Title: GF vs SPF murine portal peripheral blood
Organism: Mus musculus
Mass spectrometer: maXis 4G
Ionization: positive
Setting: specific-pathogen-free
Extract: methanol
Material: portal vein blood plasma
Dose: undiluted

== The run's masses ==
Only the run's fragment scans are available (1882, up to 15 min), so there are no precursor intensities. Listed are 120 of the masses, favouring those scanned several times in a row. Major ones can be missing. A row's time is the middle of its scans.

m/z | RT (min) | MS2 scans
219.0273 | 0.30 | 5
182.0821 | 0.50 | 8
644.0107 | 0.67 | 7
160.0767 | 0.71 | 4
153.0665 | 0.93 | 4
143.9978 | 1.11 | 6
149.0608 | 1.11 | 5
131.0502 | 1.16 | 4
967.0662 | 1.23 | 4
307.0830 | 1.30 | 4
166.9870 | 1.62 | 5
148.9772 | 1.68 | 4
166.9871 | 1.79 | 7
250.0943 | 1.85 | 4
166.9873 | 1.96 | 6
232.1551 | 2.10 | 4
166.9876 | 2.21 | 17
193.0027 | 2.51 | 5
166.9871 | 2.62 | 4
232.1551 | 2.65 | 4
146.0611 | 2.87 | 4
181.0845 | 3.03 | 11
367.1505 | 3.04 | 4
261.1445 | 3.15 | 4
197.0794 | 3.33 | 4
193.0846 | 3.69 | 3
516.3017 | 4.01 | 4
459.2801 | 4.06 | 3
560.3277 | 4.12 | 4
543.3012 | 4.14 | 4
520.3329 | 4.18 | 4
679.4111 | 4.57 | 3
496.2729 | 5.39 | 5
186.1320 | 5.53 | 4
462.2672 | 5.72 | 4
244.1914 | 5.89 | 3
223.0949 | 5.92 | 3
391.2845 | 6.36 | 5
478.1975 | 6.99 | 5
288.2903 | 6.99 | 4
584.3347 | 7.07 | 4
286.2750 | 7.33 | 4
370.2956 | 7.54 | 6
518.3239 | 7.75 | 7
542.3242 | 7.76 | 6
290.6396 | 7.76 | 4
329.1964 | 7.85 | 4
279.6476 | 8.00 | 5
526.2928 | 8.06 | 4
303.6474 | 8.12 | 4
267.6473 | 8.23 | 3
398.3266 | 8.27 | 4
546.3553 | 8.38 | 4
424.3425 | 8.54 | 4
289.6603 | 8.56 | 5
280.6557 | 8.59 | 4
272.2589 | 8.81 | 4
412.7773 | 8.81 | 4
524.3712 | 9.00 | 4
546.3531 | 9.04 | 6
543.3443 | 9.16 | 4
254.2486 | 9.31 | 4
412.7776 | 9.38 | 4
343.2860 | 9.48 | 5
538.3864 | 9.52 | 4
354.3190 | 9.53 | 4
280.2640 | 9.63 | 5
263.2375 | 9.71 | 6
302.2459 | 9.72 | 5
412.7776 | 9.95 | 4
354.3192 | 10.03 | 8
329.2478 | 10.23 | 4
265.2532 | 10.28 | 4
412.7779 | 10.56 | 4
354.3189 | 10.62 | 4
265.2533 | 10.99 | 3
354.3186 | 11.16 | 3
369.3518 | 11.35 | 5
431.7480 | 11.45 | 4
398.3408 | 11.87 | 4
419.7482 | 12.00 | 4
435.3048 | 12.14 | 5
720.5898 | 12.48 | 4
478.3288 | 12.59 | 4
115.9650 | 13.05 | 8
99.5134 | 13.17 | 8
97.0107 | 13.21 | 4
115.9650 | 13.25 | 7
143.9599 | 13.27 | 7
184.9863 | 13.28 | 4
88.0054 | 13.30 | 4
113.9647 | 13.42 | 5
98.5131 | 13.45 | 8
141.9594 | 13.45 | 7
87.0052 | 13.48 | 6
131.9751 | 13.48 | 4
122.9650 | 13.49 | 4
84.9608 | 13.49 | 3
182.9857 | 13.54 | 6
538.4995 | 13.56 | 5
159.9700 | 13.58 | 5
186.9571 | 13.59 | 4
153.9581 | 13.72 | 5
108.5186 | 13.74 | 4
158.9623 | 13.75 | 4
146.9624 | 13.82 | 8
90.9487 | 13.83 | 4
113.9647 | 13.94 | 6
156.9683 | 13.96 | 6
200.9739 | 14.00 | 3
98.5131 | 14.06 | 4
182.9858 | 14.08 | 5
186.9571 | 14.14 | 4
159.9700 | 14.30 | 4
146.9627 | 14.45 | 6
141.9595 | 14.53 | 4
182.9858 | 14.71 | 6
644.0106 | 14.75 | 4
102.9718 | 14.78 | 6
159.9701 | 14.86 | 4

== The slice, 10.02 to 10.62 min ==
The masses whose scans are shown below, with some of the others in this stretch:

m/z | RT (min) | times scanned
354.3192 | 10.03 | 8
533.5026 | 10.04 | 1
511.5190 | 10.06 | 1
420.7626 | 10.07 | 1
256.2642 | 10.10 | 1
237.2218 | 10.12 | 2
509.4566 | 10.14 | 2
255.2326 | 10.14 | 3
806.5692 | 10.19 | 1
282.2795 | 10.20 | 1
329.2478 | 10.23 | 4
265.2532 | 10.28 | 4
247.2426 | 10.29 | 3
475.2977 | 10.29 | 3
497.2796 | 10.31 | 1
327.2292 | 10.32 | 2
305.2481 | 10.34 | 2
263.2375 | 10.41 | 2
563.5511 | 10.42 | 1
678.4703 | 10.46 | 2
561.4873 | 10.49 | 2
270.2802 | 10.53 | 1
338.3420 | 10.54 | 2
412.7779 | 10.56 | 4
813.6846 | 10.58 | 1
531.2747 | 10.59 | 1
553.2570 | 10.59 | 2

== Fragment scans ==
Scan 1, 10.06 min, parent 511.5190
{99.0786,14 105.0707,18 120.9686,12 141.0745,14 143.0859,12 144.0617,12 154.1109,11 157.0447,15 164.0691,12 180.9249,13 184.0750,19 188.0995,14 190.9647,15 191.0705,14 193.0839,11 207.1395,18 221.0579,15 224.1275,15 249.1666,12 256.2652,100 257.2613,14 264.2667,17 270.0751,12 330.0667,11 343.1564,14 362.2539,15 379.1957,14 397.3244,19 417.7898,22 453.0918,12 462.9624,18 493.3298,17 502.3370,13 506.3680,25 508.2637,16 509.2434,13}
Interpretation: The ion at 256.2652 would be the monomer if this is a proton-bound dimer. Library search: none. No confident formula. Small ions: 143.0859 C11H11+, 105.0707 C8H9+.

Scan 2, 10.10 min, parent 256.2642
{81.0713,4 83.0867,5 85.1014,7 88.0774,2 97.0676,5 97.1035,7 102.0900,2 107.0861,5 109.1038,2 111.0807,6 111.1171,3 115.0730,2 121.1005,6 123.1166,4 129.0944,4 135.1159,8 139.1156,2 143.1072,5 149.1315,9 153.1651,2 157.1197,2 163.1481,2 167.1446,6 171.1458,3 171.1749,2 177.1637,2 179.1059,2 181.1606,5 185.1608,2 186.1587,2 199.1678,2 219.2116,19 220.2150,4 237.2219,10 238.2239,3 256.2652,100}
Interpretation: Ion formula probably C16H34NO+. A better scan would help confirm this.

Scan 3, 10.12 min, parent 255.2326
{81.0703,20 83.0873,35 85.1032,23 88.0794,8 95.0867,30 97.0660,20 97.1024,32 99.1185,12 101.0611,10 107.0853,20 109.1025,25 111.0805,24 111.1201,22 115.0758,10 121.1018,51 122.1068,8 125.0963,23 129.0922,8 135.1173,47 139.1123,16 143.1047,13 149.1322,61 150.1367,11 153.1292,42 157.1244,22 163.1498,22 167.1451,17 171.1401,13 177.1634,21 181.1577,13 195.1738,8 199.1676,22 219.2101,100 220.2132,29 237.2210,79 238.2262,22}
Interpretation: Ion formula C16H31O2+; adduct and structure open. A better scan would help confirm this.

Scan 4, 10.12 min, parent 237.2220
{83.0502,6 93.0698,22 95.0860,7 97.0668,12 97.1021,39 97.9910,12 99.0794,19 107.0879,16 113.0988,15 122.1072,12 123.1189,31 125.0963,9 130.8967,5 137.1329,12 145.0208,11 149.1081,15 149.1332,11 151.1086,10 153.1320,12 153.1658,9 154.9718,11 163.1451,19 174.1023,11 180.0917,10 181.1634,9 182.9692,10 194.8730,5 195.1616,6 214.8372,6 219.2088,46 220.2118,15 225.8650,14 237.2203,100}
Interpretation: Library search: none. No confident formula. Small ions: 149.1332 C11H17+, 137.1329 C10H17+, 97.1021 C7H13+, 95.0860 C7H11+, 83.0502 C5H7O+.

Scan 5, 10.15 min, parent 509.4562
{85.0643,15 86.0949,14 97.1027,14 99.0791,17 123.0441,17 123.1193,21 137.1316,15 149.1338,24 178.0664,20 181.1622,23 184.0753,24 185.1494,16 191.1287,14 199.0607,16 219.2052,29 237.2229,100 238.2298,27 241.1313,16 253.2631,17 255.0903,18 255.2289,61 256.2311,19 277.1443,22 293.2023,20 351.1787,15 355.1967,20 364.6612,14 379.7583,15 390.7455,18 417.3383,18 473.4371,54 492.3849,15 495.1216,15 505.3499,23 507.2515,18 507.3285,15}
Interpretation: The ion at 255.2289 would be the monomer if this is a proton-bound dimer. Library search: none. No confident formula. Precursor loses 2 H2O to 473.4371. Small ions: 149.1338 C11H17+.

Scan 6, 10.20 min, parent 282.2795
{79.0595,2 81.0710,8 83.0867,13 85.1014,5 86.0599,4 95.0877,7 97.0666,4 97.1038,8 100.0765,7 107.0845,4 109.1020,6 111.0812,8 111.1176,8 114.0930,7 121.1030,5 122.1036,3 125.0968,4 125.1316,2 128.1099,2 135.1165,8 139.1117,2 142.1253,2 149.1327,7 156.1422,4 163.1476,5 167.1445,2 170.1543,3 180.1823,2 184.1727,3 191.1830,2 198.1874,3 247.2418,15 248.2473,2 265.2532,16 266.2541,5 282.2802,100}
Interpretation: Ion formula C18H36NO+; adduct and structure open. A better scan would help confirm this.

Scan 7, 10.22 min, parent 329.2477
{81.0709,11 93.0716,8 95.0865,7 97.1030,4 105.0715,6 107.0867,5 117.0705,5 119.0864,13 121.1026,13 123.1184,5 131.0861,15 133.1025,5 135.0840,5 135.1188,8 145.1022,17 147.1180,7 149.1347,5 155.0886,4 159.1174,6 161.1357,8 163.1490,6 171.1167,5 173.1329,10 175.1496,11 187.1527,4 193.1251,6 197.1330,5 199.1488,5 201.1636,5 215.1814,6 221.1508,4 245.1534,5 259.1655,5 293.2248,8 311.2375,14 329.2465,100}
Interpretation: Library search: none. No confident formula. Small ions: 163.1490 C12H19+, 159.1174 C12H15+, 147.1180 C11H15+, 145.1022 C11H13+, 133.1025 C10H13+, 131.0861 C10H11+, 119.0864 C9H11+, 117.0705 C9H9+, 107.0867 C8H11+, 95.0865 C7H11+, 81.0709 C6H9+.

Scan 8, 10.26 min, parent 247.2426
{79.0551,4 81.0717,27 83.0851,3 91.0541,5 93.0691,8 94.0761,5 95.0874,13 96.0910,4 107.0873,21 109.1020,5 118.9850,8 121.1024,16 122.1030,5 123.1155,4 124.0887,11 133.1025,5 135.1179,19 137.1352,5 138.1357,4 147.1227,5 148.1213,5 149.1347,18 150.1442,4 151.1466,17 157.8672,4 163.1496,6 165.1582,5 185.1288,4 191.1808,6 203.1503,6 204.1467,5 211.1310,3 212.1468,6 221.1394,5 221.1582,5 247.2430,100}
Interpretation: Ion formula probably C18H31+.

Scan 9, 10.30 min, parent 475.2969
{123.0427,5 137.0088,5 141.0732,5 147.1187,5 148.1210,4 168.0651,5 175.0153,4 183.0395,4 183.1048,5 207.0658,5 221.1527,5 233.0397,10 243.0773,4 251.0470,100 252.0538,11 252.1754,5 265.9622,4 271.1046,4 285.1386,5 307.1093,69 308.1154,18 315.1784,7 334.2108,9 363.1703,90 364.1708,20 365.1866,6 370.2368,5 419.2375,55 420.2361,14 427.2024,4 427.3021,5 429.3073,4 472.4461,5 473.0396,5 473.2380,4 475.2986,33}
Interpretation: Ion formula probably C28H44O4P+. A better scan would help confirm this.

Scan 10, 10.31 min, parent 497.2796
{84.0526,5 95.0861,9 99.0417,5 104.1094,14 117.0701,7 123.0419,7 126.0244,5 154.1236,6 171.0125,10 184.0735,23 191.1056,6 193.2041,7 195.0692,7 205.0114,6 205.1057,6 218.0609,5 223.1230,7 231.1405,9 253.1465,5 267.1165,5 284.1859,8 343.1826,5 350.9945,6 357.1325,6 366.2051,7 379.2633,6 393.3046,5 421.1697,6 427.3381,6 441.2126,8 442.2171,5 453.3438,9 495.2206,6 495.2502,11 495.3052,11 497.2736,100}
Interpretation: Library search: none. No confident formula. Small ions: 154.1236 C9H16NO+, 117.0701 C9H9+, 95.0861 C7H11+.

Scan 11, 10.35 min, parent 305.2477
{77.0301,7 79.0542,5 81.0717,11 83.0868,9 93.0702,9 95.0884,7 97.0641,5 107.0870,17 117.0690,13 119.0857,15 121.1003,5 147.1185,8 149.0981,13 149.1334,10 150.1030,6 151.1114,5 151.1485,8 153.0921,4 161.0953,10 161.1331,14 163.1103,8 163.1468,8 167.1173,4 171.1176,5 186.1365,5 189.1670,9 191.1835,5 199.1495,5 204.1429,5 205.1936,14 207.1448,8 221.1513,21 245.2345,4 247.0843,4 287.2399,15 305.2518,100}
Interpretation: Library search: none. No confident formula. Precursor loses H2O to 287.2399. Small ions: 161.1331 C12H17+, 153.0921 C9H13O2+, 151.1485 C11H19+, 149.1334 C11H17+, 119.0857 C9H11+, 93.0702 C7H9+, 79.0542 C6H7+.

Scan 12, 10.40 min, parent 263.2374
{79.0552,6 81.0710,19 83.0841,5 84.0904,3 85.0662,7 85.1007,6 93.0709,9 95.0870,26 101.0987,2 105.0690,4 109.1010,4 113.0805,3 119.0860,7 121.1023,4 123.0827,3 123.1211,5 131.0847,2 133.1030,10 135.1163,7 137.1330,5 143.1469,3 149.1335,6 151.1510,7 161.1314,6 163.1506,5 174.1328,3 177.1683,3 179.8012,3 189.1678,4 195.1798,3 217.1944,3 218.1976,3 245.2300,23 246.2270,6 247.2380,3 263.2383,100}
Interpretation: Ion formula C18H31O+; adduct and structure open.

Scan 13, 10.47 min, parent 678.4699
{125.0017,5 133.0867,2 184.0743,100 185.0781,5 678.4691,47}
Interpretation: Likely formula C35H68NO9P ([M+H]+, ion C35H69NO9P+). Likely class: Glycerophospholipids. A better scan would help confirm this.
Peak assignments: m/z 678.4691 C35H69NO9P+ precursor; m/z 184.0743 C5H15NO4P+

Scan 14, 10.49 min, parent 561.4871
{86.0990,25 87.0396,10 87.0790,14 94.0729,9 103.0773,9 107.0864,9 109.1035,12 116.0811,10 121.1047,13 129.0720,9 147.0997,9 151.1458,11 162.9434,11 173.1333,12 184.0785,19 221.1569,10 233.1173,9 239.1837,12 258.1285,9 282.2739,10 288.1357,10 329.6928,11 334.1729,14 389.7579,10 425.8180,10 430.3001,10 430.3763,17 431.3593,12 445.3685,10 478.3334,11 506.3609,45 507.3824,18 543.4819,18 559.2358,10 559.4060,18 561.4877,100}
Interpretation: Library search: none. No confident formula. Small ions: 173.1333 C13H17+, 107.0864 C8H11+.

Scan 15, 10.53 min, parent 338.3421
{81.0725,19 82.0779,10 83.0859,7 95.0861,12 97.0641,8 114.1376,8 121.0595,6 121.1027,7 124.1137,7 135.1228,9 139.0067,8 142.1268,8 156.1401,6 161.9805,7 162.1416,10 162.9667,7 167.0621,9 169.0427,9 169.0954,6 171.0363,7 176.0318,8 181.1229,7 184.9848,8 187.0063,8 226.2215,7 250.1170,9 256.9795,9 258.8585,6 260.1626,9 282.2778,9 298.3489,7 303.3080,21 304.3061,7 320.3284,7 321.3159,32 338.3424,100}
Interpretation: Ion formula C22H44NO+; adduct and structure open.

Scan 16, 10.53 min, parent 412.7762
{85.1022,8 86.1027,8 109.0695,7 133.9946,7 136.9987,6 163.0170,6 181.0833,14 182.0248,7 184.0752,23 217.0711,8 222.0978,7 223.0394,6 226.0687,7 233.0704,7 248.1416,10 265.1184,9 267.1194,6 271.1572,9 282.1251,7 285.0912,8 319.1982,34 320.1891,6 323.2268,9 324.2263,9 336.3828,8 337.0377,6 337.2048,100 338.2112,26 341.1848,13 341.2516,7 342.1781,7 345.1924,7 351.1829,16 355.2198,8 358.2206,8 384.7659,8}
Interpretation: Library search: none. No confident formula. Small ions: 85.1022 C6H13+.

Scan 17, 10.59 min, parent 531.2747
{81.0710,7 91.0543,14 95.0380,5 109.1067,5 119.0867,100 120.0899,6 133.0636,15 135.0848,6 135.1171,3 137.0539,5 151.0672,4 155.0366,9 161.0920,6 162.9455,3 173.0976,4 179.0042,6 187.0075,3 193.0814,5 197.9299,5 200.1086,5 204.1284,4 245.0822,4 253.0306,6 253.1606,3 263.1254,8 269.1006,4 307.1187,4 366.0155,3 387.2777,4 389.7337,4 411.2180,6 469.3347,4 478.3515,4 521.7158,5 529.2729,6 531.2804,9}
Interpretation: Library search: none. No confident formula. Small ions: 119.0867 C9H11+, 91.0543 C7H7+, 81.0710 C6H9+.

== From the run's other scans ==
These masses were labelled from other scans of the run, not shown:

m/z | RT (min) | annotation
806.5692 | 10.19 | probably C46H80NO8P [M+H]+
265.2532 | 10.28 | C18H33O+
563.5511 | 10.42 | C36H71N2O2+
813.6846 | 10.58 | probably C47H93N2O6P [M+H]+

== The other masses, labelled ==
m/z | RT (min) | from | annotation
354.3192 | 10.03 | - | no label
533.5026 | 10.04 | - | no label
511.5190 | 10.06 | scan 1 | no label
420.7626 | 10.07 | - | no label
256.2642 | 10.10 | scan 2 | tentatively C16H34NO+
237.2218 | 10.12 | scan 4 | no label
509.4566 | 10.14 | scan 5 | no label
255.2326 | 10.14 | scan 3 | probably C16H31O2+
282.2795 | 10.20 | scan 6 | probably C18H36NO+
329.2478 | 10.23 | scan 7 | no label
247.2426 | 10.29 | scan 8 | tentatively C18H31+
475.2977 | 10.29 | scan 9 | tentatively C28H44O4P+
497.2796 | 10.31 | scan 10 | no label
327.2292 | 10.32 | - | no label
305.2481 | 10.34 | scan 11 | no label
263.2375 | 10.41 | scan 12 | probably C18H31O+
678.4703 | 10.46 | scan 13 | probably C35H68NO9P [M+H]+
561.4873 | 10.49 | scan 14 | no label
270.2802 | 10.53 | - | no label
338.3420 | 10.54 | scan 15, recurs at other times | probably C22H44NO+ (perhaps background, or a peak's tail)
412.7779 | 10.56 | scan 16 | no label
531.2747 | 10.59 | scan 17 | no label
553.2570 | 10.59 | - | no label